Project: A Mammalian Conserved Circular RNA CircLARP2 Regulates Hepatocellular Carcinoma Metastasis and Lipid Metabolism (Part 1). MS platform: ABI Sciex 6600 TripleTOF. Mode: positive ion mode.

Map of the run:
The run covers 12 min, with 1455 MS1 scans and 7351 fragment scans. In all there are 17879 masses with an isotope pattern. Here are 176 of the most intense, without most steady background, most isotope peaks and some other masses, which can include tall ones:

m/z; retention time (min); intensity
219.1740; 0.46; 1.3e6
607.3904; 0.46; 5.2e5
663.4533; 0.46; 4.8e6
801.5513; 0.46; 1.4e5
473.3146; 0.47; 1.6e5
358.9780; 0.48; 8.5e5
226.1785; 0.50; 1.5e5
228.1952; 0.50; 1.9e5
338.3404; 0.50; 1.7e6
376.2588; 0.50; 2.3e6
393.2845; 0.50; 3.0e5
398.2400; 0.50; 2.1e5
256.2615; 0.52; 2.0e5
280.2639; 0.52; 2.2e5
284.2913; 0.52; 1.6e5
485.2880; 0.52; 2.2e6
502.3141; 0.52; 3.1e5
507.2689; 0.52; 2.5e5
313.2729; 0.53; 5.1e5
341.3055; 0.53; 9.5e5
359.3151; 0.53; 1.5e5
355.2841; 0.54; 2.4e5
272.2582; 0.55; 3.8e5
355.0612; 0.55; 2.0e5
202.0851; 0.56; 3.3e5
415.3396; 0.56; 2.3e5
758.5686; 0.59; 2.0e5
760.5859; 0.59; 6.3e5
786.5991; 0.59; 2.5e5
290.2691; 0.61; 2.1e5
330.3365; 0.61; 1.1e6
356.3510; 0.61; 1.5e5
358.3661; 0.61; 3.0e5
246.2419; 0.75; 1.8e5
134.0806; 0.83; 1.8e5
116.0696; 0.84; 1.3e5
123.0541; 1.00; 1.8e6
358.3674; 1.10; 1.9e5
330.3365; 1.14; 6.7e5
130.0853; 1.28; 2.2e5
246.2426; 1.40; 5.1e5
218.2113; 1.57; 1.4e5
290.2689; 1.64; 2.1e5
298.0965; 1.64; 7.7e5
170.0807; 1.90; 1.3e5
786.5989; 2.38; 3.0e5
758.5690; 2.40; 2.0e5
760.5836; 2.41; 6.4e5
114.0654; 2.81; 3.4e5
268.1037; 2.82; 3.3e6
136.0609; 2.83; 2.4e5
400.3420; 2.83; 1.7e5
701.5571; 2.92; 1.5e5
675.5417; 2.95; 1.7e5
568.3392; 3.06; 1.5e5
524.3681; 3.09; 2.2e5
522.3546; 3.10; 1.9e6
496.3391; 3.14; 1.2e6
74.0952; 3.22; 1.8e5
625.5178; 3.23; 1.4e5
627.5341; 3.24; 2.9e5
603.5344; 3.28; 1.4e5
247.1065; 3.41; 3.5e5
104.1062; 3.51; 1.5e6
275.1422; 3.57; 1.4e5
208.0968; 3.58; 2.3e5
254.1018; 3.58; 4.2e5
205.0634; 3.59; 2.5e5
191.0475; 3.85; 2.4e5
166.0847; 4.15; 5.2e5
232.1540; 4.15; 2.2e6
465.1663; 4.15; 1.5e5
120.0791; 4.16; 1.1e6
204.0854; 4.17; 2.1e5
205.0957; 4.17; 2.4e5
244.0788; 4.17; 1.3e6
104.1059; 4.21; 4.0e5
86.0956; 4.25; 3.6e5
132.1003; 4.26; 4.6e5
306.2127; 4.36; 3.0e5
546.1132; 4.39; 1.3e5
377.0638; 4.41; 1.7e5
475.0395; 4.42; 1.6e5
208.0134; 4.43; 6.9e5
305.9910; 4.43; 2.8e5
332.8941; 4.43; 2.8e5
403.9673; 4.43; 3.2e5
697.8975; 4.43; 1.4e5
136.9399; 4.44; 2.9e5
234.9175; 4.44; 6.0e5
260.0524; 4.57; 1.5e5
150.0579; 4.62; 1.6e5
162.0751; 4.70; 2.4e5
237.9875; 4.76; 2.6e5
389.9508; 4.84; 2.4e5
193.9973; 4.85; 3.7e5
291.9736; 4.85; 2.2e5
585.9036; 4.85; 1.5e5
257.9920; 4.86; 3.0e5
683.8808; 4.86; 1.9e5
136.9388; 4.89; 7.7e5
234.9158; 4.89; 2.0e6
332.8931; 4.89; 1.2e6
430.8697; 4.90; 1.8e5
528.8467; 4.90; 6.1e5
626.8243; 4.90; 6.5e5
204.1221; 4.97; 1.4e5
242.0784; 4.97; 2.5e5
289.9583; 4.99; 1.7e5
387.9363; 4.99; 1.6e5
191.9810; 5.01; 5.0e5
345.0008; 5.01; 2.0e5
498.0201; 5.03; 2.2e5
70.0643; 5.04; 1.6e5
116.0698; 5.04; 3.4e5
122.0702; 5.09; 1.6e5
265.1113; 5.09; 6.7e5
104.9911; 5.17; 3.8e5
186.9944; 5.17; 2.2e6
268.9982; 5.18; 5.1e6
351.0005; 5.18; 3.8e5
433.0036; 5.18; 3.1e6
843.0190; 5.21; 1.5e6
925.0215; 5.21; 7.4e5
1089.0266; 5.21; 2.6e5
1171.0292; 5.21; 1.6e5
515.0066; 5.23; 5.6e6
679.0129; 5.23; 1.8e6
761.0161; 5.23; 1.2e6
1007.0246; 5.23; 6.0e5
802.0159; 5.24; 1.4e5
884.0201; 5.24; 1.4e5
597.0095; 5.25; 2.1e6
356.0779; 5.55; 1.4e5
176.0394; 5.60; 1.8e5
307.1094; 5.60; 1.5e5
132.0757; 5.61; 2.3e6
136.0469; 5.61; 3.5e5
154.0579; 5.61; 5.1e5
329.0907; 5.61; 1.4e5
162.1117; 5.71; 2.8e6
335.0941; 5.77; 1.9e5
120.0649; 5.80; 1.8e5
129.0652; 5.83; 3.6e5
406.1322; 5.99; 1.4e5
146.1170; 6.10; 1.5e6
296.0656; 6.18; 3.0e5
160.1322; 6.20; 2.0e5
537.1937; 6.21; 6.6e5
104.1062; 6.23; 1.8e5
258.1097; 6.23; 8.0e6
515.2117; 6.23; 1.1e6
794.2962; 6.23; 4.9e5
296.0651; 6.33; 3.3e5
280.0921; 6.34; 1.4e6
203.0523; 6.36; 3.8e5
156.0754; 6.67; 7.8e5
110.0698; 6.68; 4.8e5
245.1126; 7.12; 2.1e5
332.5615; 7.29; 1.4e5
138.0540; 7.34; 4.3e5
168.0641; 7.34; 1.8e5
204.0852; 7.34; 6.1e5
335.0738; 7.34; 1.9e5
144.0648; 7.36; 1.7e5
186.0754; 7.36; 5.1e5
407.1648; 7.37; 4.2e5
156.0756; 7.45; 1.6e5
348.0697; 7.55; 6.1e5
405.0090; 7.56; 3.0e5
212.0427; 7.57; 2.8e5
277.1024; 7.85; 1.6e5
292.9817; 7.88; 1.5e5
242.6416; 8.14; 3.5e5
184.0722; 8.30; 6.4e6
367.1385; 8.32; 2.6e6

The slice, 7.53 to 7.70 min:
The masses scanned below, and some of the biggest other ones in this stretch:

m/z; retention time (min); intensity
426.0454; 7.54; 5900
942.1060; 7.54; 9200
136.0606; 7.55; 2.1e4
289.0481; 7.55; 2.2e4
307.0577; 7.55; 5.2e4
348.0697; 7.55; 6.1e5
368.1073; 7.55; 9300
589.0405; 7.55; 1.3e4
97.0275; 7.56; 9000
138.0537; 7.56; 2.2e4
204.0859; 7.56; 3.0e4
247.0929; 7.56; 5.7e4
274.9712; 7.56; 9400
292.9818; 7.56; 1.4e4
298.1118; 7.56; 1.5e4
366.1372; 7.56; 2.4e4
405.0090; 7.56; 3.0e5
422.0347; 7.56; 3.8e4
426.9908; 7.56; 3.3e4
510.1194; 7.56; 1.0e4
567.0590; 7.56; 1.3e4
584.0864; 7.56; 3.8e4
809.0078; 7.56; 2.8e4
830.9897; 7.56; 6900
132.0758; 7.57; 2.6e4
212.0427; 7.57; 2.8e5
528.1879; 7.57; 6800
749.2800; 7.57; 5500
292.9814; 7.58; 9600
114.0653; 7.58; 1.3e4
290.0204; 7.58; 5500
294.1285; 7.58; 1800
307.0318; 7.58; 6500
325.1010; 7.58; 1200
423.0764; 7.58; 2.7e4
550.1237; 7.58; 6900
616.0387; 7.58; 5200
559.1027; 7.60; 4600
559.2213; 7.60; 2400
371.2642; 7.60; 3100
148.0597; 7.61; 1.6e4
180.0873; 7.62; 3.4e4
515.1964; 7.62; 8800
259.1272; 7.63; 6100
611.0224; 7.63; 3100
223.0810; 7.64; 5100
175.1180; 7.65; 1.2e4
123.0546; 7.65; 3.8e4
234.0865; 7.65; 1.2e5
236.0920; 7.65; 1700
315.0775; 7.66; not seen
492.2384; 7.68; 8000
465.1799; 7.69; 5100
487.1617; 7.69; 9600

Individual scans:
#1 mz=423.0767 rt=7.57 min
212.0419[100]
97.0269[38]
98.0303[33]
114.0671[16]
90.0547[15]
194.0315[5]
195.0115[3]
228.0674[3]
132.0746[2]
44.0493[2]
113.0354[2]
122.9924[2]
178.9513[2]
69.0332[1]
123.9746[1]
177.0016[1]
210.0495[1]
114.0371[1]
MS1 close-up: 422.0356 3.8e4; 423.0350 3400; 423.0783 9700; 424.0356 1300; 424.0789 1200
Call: Composition C8H21N6O10P2+; not identified further. Likely class: Carboxylic acids and derivatives.
Peaks:
  90.0547 C3H8NO2+

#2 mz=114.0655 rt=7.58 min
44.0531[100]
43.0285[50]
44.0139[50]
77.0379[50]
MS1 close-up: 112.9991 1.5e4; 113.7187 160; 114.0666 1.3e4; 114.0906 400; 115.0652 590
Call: Best ion formula, uncertain: C4H8N3O+. May be an in-source fragment. Much of the strong signal is not assigned to this ion.

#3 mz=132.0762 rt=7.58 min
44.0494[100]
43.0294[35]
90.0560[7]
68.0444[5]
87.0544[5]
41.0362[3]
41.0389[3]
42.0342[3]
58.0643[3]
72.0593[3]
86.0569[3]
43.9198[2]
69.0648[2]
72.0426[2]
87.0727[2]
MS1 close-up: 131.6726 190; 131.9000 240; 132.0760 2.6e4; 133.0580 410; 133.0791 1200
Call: Likely formula C4H9N3O2 ([M+H]+, ion C4H10N3O2+). Likely class: Carboxylic acids and derivatives.
Peaks:
  90.0560 C3H8NO2+ loss of CH2N2
  87.0544 C3H7N2O+ loss of CH3NO
  44.0494 C2H6N+ loss of C2H4N2O2
Possible structures for C4H9N3O2 [M+H]+ (probability):
  Creatine, CN(CC(=O)O)C(=N)N: 0.19
  other: 0.81

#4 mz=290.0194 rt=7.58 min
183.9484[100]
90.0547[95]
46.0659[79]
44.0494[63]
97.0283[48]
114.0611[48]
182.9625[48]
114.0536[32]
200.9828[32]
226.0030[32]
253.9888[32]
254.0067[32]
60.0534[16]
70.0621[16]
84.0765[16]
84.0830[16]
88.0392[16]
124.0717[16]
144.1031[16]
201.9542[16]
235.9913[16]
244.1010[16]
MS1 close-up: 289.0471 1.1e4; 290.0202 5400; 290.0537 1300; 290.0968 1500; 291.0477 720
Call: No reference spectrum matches. No confident formula. Losses from the precursor: CH2O2 + H2O to 226.0030. Small ions: 90.0547 C3H8NO2+, 88.0392 C3H6NO2+, 46.0659 C2H8N+, 44.0494 C2H6N+.

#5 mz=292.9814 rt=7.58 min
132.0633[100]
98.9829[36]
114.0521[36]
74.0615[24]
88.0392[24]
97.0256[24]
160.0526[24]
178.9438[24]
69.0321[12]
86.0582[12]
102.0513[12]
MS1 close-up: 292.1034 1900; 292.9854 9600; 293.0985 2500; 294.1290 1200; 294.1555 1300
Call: Best ion formula, uncertain: C5H11O10P2+. Much of the strong signal is not assigned to this ion.

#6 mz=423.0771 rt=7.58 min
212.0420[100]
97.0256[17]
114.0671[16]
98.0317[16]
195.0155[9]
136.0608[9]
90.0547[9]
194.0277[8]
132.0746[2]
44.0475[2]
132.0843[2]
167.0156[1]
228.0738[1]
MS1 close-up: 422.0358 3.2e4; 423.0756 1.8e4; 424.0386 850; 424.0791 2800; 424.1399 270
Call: Composition C8H21N6O10P2+; not identified further. Likely class: Carboxylic acids and derivatives.
Peaks:
  90.0547 C3H8NO2+

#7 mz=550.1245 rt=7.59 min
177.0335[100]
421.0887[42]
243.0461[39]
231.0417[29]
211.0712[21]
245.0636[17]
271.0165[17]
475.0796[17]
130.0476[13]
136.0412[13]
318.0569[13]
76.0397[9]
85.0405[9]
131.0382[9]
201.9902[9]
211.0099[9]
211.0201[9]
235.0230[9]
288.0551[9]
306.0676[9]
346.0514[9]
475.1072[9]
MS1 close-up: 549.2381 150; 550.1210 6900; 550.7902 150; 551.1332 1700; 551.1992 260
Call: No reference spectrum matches. No confident formula. Small ions: 85.0405 C3H5N2O+, 76.0397 C2H6NO2+.

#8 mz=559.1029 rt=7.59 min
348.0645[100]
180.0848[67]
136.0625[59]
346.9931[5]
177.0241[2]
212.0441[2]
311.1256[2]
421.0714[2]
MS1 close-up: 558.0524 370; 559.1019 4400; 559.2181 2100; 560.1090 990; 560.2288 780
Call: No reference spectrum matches. Candidate ion formulas, none certain: C18H25N4NaO13P+, score 0.20.

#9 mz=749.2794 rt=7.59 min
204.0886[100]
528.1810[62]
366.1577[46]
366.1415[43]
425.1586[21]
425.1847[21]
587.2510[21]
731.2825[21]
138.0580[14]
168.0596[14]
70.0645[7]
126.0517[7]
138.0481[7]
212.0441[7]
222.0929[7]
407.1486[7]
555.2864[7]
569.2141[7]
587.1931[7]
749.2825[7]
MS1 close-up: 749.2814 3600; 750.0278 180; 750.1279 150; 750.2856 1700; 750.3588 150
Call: Best ion formula, uncertain: C28H49N2O21+. A better scan would help confirm this.
Peaks:
  749.2825 precursor
  569.2141 C22H37N2O15+
  425.1586 C12H29N2O14+
  222.0929 C15H12NO+
  70.0645 C4H8N+
Possible structures for C28H48N2O21 [M+H]+ (probability):
  CC(=O)NC1C(OC2C(O)OC(CO)C(O)C2O)OC(CO)C(OC2OC(CO)C(O)C(OC3OC(CO)C(O)C(O)C3O)C2NC(C)=O)C1O: 0.09
  CC(=O)NC1C(O)OC(CO)C(OC2OC(CO)C(OC3OC(CO)C(OC4OC(CO)C(O)C(O)C4NC(C)=O)C(O)C3O)C(O)C2O)C1O: 0.05
  beta-Galp-(1->3)-[beta-Galp-(1->4)-GlcpNAc-(1->6)]-GalpNAc, CC(=O)NC1C(OCC2OC(O)C(NC(C)=O)C(OC3OC(CO)C(O)C(O)C3O)C2O)OC(CO)C(OC2OC(CO)C(O)C(O)C2O)C1O: 0.04
  beta-Galp-(1->4)-GlcpNAc-(1->3)-Galp-(1->3)-GlcpNAc, CC(=O)NC1C(OC2C(O)C(CO)OC(OC3C(O)C(CO)OC(O)C3NC(C)=O)C2O)OC(CO)C(OC2OC(CO)C(O)C(O)C2O)C1O: 0.03
  CC(=O)NC1C(OC2C(CO)OC(OC3C(O)C(CO)OC(OC4C(CO)OC(O)C(O)C4O)C3NC(C)=O)C(O)C2O)OC(CO)C(O)C1O: 0.03
  other: 0.76

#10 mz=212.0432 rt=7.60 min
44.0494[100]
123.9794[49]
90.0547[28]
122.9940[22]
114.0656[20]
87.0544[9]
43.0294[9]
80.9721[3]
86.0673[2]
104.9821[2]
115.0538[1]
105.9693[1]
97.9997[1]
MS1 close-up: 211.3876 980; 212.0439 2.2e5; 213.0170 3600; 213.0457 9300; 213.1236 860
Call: Neutral formula C4H10N3O5P ([M+H]+); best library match Phosphocreatine, SMILES CN(CC(=O)O)C(=N)NP(=O)(O)O. Belongs to Organic acids and derivatives / Carboxylic acids and derivatives.
Peaks:
  123.9794 CH3NO4P+ loss of C3H8N2O
  114.0656 C4H8N3O+ loss of H3PO4
  90.0547 C3H8NO2+
  87.0544 C3H7N2O+
  44.0494 C2H6N+

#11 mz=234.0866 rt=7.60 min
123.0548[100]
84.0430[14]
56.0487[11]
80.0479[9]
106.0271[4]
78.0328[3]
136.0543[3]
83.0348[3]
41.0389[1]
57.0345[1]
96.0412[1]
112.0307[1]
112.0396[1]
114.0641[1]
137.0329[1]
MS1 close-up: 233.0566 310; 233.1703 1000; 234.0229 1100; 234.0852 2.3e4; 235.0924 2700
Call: C11H12N3O3+ fits the precursor's mass; [M+H]+ of C11H11N3O3. Structure not assigned.
Peaks:
  123.0548 C6H7N2O+
  106.0271 C6H4NO+
  84.0430 C4H6NO+
  80.0479 C5H6N+
  56.0487 C3H6N+

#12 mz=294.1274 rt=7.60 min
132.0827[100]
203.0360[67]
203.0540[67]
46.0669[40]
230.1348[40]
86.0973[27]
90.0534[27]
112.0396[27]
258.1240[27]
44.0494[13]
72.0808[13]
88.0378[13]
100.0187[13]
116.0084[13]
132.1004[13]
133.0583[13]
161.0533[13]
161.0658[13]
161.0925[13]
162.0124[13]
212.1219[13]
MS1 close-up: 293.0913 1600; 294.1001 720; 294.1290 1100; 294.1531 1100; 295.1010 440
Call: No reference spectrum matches. No confident formula. Small ions: 112.0396 C5H6NO2+, 90.0534 C3H8NO2+, 88.0378 C3H6NO2+, 86.0973 C5H12N+, 72.0808 C4H10N+, 44.0494 C2H6N+. The spectrum may be mixed.

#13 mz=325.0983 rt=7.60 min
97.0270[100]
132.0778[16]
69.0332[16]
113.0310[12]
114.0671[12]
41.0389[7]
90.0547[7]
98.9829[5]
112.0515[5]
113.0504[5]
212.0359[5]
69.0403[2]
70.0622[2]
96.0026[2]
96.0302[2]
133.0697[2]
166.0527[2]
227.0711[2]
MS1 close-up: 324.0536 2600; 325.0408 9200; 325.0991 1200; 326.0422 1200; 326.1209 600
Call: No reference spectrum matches. No confident formula. Small ions: 90.0547 C3H8NO2+, 41.0389 C3H5+. The spectrum may be mixed.

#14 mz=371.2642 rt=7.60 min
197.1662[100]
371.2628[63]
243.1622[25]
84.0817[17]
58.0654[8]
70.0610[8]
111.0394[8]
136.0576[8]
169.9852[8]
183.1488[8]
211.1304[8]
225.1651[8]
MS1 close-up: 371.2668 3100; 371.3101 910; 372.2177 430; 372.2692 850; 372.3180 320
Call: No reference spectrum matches. Candidate ion formulas, none certain: C18H35N4O4+, score 0.49. Small ions: 84.0817 C5H10N+, 58.0654 C3H8N+.

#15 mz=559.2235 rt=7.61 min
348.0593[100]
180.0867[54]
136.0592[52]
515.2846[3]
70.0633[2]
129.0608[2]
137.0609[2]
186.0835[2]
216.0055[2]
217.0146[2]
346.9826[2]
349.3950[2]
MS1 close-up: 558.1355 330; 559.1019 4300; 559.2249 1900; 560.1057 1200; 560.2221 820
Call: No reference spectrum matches. Candidate ion formulas, none certain: C30H34F3N2O3S+, score 0.47. The spectrum may be mixed.

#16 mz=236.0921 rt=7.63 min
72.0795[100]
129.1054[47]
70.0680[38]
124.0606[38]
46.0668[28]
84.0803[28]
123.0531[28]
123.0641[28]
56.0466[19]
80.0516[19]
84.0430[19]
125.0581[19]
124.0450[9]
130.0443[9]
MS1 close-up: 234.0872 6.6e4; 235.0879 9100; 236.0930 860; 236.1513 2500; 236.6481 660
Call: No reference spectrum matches. No confident formula. Small ions: 84.0803 C5H10N+, 72.0795 C4H10N+. The spectrum may be mixed.

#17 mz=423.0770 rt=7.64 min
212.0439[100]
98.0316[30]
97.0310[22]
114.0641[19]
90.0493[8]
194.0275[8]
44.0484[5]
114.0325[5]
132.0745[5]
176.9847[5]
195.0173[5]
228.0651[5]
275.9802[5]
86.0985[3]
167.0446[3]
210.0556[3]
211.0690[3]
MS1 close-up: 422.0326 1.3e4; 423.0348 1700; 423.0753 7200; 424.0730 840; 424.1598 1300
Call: Appears at about the same time as scan 10, and the two masses fit one molecule, C4H10N3O5P, as [M+H]+ there and [2M+H]+ here. So this ion is probably C8H21N6O10P2+.
Peaks:
  44.0484 C2H6N+

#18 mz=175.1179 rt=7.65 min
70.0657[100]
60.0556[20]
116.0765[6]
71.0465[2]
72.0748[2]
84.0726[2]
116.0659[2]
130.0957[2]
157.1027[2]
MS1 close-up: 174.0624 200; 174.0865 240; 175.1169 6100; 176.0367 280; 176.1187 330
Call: Neutral formula C6H14N4O2 ([M+H]+); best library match Arginine, SMILES C(N)(CCCNC(=N)N)C(=O)O. Stereochemistry is not determined. Belongs to Carboxylic acids and derivatives.
Peaks:
  70.0657 C4H8N+

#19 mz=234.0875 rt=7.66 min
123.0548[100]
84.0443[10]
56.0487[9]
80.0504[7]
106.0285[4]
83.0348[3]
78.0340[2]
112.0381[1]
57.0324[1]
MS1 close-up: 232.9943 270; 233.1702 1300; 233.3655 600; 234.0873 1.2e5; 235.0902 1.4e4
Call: Level 4: C11H11N3O3 | [M+H]+.
Peaks:
  123.0548 C6H7N2O+
  84.0443 C4H6NO+
  80.0504 C5H6N+
  56.0487 C3H6N+

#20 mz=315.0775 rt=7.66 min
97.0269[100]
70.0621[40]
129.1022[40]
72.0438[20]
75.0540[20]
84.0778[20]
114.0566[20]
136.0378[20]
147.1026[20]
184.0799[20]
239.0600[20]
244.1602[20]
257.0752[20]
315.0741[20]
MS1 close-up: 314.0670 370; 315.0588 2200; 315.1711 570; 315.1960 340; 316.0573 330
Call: Best ion formula, uncertain: C10H16N2NaO8+. This ion alone may not settle the call.
Peaks:
  184.0799 C5H14NO6+
  147.1026 C7H15O3+
  129.1022 C6H13N2O+
  75.0540 C2H7N2O+
  72.0438 C3H6NO+

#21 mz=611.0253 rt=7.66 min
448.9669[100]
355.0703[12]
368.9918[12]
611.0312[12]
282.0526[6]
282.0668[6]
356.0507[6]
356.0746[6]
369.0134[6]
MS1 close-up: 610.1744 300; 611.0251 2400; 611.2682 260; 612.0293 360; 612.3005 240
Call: Reads as inorganic or metal-containing ion.

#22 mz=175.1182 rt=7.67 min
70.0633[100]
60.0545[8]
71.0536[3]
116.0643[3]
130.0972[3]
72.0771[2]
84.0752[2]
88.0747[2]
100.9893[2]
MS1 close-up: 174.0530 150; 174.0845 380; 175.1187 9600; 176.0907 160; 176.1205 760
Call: Neutral formula C6H14N4O2 ([M+H]+); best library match Arginine, SMILES N=C(N)NCCCC(N)C(=O)O. Belongs to Organic acids and derivatives / Carboxylic acids and derivatives.
Peaks:
  130.0972 C5H12N3O+ loss of CH3NO

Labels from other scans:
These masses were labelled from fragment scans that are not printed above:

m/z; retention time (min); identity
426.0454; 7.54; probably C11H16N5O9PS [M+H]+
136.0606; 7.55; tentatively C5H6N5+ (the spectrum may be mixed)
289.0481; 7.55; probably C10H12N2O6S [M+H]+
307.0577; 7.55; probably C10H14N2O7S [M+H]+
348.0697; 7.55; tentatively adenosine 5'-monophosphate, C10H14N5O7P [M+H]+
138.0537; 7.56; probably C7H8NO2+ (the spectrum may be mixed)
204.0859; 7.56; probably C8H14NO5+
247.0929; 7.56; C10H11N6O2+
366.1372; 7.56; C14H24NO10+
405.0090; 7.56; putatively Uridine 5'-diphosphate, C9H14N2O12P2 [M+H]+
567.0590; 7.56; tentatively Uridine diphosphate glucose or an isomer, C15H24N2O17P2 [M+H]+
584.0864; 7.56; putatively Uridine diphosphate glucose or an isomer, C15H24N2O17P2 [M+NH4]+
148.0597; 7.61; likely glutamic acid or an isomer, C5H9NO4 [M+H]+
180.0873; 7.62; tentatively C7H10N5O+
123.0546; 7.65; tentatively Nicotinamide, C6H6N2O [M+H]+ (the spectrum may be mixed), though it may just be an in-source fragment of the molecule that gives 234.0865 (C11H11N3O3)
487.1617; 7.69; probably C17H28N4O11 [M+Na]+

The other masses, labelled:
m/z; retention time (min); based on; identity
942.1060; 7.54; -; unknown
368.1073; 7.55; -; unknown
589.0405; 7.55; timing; probably [M+Na]+ of the molecule that gives 584.0864 (putatively Uridine diphosphate glucose or an isomer)
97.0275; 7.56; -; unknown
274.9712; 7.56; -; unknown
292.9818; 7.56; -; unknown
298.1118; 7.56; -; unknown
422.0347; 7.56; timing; probably [M+NH4]+ of the molecule that gives 405.0090 (putatively Uridine 5'-diphosphate)
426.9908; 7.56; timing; probably [M+Na]+ of the molecule that gives 405.0090 (putatively Uridine 5'-diphosphate)
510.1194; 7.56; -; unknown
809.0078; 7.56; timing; probably [2M+H]+ of the molecule that gives 405.0090 (putatively Uridine 5'-diphosphate)
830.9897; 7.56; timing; probably [2M+Na]+ of the molecule that gives 405.0090 (putatively Uridine 5'-diphosphate)
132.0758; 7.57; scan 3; probably C4H9N3O2 [M+H]+
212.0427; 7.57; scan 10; putatively Phosphocreatine, C4H10N3O5P [M+H]+
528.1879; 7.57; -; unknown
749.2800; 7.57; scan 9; tentatively C28H49N2O21+
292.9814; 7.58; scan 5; tentatively C5H11O10P2+ (the spectrum may be mixed)
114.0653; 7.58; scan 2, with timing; C4H8N3O+, probably an in-source fragment of the molecule that gives 212.0427 (putatively Phosphocreatine)
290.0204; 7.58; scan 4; unknown
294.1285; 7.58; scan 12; unknown
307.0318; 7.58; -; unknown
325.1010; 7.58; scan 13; unknown
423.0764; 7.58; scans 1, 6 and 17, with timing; probably [2M+H]+ of the molecule that gives 212.0427 (putatively Phosphocreatine)
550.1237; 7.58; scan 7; unknown
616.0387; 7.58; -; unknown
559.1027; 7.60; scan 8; unknown
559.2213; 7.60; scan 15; unknown
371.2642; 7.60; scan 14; unknown
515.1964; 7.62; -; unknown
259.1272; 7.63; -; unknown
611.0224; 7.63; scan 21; probably an inorganic or metal-containing ion
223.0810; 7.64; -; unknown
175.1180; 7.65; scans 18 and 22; putatively Arginine, C6H14N4O2 [M+H]+
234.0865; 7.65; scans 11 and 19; probably C11H11N3O3 [M+H]+
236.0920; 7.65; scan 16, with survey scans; probably an isotope peak of 234.0865
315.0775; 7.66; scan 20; tentatively C10H16N2NaO8+ (not in the survey scan, so doubtful)
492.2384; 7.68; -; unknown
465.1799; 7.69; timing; probably [M+H]+ of the molecule that gives 487.1617 (C17H28N4O11)

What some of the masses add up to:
- At 7.56 min, 5 masses probably come from one molecule, putatively Uridine 5'-diphosphate (C9H14N2O12P2): 405.0090 [M+H]+, 426.9908 [M+Na]+, 422.0347 [M+NH4]+, 809.0078 [2M+H]+ and 830.9897 [2M+Na]+.
- At 7.56 min, 2 masses probably come from one molecule, putatively Uridine diphosphate glucose or an isomer (C15H24N2O17P2): 584.0864 [M+NH4]+ and 589.0405 [M+Na]+.
- At 7.57 min, 3 masses probably come from one molecule, putatively Phosphocreatine (C4H10N3O5P): 212.0427 [M+H]+, 423.0764 [2M+H]+ and 114.0653 fragment.
- At 7.69 min, 2 masses probably come from one molecule, C17H28N4O11: 487.1617 [M+Na]+ and 465.1799 [M+H]+.